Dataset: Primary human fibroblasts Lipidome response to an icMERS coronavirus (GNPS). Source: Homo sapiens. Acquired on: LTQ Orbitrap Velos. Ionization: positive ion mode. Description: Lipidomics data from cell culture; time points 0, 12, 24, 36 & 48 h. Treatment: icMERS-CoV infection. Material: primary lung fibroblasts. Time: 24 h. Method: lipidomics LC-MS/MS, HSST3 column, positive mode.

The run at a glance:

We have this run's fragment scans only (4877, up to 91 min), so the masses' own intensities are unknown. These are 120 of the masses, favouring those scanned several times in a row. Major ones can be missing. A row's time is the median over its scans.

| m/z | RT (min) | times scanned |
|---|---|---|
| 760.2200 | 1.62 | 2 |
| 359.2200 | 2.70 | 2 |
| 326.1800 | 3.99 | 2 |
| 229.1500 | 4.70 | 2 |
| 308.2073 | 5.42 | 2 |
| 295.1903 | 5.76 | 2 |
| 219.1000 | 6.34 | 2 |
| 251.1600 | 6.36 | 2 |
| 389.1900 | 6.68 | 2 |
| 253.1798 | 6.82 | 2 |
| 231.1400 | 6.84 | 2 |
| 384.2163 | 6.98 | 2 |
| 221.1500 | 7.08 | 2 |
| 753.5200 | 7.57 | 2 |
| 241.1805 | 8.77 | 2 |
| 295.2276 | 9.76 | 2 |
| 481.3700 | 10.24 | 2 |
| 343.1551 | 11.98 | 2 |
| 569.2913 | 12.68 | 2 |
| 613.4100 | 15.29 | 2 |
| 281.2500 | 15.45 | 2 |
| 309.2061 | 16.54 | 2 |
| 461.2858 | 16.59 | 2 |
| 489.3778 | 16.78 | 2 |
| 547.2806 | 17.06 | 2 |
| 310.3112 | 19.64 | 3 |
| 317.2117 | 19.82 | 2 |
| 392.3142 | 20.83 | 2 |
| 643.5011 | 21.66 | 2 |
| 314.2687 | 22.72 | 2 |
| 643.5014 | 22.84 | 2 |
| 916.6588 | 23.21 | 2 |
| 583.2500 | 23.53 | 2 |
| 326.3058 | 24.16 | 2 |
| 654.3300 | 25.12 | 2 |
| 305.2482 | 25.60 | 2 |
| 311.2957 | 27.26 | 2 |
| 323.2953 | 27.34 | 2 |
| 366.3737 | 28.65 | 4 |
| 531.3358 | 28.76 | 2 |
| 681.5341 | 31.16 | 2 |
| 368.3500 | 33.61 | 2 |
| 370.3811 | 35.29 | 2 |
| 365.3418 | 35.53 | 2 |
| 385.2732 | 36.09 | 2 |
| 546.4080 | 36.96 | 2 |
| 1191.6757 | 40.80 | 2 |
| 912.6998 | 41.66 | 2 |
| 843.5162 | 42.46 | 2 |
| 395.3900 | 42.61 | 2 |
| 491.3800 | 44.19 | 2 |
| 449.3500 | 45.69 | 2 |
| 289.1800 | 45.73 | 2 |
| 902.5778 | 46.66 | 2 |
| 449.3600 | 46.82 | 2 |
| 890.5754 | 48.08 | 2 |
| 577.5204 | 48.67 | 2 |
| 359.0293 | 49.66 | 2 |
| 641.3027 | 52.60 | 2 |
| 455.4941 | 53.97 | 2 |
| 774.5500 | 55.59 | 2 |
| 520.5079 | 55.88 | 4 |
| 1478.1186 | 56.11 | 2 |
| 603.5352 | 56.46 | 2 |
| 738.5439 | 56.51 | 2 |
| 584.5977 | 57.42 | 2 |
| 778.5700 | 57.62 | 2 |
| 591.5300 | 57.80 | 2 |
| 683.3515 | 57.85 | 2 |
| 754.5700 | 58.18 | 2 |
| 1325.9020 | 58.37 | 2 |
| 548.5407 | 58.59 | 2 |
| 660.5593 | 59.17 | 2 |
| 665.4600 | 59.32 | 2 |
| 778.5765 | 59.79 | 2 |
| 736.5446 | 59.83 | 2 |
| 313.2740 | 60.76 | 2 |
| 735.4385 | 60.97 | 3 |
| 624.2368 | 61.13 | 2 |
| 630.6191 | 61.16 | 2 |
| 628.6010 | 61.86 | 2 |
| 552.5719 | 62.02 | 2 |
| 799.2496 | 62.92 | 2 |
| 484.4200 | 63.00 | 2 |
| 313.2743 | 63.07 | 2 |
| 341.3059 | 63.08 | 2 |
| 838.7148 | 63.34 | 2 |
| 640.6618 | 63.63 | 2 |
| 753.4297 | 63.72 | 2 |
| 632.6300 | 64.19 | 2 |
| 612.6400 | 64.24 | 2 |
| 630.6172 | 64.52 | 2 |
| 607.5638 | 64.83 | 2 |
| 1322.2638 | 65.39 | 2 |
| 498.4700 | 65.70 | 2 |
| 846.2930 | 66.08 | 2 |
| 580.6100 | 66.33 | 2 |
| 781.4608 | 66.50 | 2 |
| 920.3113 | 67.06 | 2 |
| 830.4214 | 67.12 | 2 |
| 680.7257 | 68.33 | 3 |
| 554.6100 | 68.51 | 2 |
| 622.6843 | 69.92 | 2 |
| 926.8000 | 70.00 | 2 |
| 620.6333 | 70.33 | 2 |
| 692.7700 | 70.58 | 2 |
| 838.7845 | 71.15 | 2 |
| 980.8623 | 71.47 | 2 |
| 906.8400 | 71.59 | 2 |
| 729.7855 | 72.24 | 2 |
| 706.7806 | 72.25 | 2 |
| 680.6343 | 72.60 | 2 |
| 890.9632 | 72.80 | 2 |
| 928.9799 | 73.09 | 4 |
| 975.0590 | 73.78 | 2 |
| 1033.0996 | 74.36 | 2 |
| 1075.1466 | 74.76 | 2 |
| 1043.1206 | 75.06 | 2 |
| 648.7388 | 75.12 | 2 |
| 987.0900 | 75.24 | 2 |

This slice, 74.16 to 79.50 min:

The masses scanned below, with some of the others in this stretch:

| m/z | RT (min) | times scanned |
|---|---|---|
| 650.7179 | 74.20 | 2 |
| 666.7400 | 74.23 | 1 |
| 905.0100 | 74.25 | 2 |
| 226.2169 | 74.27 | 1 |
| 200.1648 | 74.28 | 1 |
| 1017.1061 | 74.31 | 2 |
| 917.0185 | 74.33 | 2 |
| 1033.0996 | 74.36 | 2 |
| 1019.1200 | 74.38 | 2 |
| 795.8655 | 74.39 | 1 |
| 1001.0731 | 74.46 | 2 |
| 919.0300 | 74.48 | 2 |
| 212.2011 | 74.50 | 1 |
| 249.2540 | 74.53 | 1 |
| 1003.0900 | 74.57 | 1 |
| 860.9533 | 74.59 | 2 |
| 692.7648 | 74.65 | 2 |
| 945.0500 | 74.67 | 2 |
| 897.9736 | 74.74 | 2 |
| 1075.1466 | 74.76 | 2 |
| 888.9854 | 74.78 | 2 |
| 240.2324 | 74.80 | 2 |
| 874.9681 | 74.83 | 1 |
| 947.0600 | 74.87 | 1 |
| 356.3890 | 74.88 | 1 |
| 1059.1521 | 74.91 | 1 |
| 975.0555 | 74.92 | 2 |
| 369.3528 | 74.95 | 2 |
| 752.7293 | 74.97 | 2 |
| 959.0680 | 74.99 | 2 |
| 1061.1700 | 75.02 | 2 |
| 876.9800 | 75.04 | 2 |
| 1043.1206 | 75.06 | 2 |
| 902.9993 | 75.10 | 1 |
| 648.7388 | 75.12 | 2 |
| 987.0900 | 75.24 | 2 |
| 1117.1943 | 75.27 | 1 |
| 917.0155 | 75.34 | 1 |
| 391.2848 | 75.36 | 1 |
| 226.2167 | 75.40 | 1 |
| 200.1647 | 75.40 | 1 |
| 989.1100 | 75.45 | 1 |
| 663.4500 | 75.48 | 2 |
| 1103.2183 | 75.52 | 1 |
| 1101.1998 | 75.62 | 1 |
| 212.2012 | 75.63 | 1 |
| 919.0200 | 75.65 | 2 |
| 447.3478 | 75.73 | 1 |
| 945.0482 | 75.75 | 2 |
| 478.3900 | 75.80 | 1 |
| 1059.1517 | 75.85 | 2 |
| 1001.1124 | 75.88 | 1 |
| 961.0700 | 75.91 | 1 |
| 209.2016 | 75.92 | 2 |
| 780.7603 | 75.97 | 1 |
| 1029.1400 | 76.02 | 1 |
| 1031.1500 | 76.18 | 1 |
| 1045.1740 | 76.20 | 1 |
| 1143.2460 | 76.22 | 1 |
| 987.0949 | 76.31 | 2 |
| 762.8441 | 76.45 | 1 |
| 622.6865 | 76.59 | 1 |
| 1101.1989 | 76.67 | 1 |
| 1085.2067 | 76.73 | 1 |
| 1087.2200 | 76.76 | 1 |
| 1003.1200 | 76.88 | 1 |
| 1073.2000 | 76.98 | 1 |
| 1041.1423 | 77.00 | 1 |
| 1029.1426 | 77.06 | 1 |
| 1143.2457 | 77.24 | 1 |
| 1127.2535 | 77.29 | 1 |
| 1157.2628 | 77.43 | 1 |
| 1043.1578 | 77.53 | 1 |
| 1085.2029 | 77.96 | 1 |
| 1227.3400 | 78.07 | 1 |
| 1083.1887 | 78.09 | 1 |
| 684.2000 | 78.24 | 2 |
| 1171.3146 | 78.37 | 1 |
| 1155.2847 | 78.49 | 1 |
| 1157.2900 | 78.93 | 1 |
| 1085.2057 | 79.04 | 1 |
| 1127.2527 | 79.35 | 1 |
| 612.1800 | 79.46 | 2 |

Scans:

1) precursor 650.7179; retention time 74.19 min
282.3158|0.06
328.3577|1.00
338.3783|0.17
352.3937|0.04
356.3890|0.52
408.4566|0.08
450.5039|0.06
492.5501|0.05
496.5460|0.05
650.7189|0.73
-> Best ion formula, uncertain: C44H92NO+.

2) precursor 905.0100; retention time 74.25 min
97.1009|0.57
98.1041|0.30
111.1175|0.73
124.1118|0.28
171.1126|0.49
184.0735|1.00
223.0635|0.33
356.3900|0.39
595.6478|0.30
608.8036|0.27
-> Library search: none. Formula: undetermined. By mass alone: 124.1118 C8H14N+, 111.1175 C8H15+, 97.1009 C7H13+.

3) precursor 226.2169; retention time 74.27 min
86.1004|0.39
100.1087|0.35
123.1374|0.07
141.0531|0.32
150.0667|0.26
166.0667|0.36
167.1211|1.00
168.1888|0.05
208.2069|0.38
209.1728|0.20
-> Best ion formula, uncertain: C14H28NO+. Some main peaks are unassigned, so the spectrum may be mixed.

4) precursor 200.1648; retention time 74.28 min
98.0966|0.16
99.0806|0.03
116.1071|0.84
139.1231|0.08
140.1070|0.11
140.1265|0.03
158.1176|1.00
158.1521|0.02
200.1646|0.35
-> C11H22NO2+; most likely C11H21NO2 as [M+H]+. No structure assigned.

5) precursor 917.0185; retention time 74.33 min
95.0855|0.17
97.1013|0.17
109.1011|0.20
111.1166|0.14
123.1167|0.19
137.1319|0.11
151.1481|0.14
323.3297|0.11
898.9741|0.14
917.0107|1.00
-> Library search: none. Formula: undetermined. By mass alone: 151.1481 C11H19+, 123.1167 C9H15+, 109.1011 C8H13+, 97.1013 C7H13+, 95.0855 C7H11+.

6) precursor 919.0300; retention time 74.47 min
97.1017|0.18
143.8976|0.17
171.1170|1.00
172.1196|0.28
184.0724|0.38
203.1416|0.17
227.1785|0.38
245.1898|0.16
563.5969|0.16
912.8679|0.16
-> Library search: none. Formula: undetermined. By mass alone: 171.1170 C13H15+, 97.1017 C7H13+.

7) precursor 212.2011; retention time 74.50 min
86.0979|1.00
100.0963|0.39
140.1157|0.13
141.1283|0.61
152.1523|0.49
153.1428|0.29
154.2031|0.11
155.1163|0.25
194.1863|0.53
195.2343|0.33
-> Best ion formula, uncertain: C13H26NO+. Some main peaks are unassigned, so the spectrum may be mixed.

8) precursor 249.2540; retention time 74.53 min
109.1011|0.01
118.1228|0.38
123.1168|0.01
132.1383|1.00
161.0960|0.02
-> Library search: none. Formula: undetermined. By mass alone: 132.1383 C7H18NO+, 118.1228 C6H16NO+.

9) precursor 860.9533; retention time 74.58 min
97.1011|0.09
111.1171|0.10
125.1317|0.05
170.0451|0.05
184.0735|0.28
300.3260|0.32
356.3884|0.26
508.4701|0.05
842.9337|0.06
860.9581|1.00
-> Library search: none. Formula: undetermined. By mass alone: 125.1317 C9H17+, 111.1171 C8H15+, 97.1011 C7H13+.

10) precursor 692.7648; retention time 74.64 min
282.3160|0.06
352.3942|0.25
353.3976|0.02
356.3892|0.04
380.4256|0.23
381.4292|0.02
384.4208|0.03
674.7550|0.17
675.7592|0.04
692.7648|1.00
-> Reads as inorganic or metal-containing ion. This scan alone may not settle the call.

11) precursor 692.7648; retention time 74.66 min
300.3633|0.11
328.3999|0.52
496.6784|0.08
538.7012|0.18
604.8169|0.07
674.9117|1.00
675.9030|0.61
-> Reads as inorganic or metal-containing ion.

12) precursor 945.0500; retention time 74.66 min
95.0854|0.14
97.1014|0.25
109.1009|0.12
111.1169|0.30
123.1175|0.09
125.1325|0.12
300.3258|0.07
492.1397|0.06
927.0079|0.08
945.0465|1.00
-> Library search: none. Formula: undetermined. By mass alone: 125.1325 C9H17+, 111.1169 C8H15+, 109.1009 C8H13+, 97.1014 C7H13+, 95.0854 C7H11+.

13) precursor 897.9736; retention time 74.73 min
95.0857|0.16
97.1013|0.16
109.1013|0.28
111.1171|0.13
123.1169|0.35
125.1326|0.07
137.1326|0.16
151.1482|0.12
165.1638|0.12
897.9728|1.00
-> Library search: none. Formula: undetermined. By mass alone: 137.1326 C10H17+, 123.1169 C9H15+, 109.1013 C8H13+, 97.1013 C7H13+, 95.0857 C7H11+.

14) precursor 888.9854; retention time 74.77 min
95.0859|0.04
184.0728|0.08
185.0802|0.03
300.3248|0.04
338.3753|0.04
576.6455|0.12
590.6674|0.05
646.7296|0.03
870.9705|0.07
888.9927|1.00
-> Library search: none. Formula: undetermined. Neutral losses: H2O to 870.9705. By mass alone: 95.0859 C7H11+.

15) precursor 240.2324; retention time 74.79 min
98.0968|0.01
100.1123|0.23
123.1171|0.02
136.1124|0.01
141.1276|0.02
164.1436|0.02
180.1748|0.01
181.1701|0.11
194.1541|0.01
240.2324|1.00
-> Best ion formula, uncertain: C15H30NO+.

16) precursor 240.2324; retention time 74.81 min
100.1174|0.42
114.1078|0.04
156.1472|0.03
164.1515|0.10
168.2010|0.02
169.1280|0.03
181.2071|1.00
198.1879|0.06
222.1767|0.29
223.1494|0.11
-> Best ion formula, uncertain: C15H30NO+. Some main peaks are unassigned, so the spectrum may be mixed.

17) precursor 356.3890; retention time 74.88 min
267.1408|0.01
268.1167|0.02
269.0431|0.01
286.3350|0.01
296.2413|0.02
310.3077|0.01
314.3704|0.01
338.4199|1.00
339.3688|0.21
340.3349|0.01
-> Best ion formula, uncertain: C23H50NO+. This scan alone may not settle the call. Some main peaks are unassigned, so the spectrum may be mixed.

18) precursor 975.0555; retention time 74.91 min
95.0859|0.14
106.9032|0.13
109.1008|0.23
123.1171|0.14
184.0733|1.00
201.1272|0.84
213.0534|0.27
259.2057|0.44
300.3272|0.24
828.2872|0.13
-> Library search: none. Formula: undetermined. By mass alone: 123.1171 C9H15+, 95.0859 C7H11+.

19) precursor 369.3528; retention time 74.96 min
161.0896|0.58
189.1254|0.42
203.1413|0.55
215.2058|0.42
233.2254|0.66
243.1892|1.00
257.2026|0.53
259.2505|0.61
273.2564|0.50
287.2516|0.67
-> Composition C27H45+; not identified further. This scan alone may not settle the call. Some main peaks are unassigned, so the spectrum may be mixed.

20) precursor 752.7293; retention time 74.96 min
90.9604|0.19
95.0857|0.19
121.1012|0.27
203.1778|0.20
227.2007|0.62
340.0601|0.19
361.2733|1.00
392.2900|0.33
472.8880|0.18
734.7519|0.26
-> Best ion formula, uncertain: C51H94NO2+.

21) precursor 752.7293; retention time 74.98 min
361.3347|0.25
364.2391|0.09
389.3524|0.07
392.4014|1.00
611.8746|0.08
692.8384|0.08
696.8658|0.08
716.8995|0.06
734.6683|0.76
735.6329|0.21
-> Best ion formula, uncertain: C51H94NO2+.

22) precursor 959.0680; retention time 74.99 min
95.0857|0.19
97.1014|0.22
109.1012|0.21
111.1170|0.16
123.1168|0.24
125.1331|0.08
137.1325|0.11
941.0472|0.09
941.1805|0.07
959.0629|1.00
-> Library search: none. Formula: undetermined. By mass alone: 123.1168 C9H15+, 111.1170 C8H15+, 109.1012 C8H13+, 97.1014 C7H13+, 95.0857 C7H11+.

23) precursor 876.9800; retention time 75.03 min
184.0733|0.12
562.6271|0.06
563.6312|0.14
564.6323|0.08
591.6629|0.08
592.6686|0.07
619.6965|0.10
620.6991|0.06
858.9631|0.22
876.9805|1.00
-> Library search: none. Formula: undetermined.

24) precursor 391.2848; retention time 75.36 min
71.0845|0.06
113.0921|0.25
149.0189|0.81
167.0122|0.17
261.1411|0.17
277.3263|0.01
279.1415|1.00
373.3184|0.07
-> Best ion formula, uncertain: C24H39O4+. This scan alone may not settle the call. Some main peaks are unassigned, so the spectrum may be mixed.

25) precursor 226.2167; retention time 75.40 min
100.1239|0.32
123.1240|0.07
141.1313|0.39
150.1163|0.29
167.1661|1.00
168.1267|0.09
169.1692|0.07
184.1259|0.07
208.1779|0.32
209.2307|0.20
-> Best ion formula, uncertain: C14H28NO+.

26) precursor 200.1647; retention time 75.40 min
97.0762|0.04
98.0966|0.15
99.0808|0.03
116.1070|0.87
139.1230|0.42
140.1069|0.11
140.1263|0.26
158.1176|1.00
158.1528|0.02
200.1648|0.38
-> C11H22NO2+; most likely C11H21NO2 as [M+H]+. No structure assigned.

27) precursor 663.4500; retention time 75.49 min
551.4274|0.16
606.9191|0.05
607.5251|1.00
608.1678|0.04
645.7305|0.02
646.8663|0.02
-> Composition C42H64O4P+; not identified further. This scan alone may not settle the call. Some main peaks are unassigned, so the spectrum may be mixed.

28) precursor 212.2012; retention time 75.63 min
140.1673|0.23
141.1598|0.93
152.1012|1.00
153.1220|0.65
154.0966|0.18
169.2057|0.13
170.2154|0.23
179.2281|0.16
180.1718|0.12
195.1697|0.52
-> Best ion formula, uncertain: C13H26NO+. Some main peaks are unassigned, so the spectrum may be mixed.

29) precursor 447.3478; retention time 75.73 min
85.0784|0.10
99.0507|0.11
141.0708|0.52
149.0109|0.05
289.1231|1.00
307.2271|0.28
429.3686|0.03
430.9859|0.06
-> C28H47O4+; most likely C28H46O4 as [M+H]+. No structure assigned. Some main peaks are unassigned, so the spectrum may be mixed.

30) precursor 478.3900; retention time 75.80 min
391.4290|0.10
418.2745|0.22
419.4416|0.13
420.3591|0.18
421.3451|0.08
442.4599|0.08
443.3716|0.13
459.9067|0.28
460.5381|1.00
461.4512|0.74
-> Best ion formula, uncertain: C29H52NO4+. This scan alone may not settle the call. Some main peaks are unassigned, so the spectrum may be mixed.

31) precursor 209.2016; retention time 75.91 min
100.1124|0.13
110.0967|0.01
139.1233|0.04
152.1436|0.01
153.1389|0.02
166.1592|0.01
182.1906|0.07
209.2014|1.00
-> C13H25N2+; most likely C13H24N2 as [M+H]+. No structure assigned.

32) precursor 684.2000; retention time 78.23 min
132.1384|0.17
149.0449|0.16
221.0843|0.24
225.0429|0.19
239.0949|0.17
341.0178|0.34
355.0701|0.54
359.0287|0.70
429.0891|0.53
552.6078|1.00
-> Reads as siloxane background ion.

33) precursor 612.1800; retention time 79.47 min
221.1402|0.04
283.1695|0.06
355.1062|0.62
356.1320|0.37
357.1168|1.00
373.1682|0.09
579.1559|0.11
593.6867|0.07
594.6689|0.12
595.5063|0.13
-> Reads as siloxane background ion. This scan alone may not settle the call.

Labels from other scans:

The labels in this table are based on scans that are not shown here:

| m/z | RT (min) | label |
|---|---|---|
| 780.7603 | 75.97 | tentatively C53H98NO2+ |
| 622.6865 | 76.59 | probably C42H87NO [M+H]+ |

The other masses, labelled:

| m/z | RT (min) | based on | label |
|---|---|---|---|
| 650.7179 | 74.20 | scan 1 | tentatively C44H92NO+ |
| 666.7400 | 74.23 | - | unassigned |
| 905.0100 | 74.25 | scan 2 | unassigned |
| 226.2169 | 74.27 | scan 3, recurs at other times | tentatively C14H28NO+ (the spectrum may be mixed) (perhaps background, or a peak's tail) |
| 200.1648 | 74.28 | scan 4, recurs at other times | probably C11H21NO2 [M+H]+ (perhaps background, or a peak's tail) |
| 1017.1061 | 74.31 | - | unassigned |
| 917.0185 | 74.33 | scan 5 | unassigned |
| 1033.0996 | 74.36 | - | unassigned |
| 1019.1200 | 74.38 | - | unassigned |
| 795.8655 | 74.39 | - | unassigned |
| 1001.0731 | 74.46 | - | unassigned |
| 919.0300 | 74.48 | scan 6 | unassigned |
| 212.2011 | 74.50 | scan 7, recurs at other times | tentatively C13H26NO+ (the spectrum may be mixed) (perhaps background, or a peak's tail) |
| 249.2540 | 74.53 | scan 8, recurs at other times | unassigned (perhaps background, or a peak's tail) |
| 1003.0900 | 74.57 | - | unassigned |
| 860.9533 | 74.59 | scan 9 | unassigned |
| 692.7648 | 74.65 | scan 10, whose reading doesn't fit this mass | unassigned |
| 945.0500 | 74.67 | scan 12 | unassigned |
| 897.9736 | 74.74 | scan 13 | unassigned |
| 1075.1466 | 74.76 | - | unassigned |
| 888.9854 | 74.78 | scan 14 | unassigned |
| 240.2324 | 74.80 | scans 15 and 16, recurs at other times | tentatively C15H30NO+ (perhaps background, or a peak's tail) |
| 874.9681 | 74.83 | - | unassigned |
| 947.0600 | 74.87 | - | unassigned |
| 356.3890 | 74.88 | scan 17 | tentatively C23H50NO+ (the spectrum may be mixed) |
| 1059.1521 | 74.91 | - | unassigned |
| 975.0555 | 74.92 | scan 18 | unassigned |
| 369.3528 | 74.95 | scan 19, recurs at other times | probably C27H45+ (the spectrum may be mixed) (perhaps background, or a peak's tail) |
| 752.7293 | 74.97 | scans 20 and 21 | tentatively C51H94NO2+ |
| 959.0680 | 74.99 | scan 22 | unassigned |
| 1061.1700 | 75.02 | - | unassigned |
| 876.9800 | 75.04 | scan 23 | unassigned |
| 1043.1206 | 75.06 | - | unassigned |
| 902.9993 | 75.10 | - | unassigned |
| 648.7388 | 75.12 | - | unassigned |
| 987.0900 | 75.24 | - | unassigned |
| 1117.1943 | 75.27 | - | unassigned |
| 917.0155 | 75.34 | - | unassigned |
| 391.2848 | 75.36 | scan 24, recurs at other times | tentatively C24H39O4+ (the spectrum may be mixed) (perhaps background, or a peak's tail) |
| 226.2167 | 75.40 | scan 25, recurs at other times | tentatively C14H28NO+ (perhaps background, or a peak's tail) |
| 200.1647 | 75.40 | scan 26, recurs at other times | probably C11H21NO2 [M+H]+ (perhaps background, or a peak's tail) |
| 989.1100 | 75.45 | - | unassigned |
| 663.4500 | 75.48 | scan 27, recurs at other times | probably C42H64O4P+ (the spectrum may be mixed) (perhaps background, or a peak's tail) |
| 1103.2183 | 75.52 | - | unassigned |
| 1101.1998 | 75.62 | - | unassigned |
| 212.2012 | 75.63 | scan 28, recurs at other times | tentatively C13H26NO+ (the spectrum may be mixed) (perhaps background, or a peak's tail) |
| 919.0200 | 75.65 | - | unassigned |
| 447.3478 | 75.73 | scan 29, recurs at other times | probably C28H46O4 [M+H]+ (the spectrum may be mixed) (perhaps background, or a peak's tail) |
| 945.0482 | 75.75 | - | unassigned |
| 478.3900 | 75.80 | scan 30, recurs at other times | tentatively C29H52NO4+ (the spectrum may be mixed) (perhaps background, or a peak's tail) |
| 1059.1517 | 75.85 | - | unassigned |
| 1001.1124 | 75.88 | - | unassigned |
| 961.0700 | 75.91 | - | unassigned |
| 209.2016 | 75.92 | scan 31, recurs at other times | probably C13H24N2 [M+H]+ (perhaps background, or a peak's tail) |
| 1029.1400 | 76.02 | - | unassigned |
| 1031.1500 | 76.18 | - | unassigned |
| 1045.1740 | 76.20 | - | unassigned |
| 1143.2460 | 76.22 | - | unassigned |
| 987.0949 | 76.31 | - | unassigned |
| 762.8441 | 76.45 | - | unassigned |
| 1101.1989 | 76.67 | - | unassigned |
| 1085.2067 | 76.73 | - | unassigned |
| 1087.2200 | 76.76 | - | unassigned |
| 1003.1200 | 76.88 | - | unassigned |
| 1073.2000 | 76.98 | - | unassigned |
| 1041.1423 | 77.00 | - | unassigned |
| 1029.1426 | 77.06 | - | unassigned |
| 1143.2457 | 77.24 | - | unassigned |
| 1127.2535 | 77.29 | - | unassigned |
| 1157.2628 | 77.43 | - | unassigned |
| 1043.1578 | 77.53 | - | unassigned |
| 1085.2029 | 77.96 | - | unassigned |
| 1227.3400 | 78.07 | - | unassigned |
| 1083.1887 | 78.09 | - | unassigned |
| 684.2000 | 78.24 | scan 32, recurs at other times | probably a siloxane background ion (perhaps background, or a peak's tail) |
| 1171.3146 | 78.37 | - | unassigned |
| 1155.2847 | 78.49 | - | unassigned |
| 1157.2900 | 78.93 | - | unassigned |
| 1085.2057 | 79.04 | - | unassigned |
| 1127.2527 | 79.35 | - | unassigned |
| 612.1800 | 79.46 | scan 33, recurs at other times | probably a siloxane background ion (perhaps background, or a peak's tail) |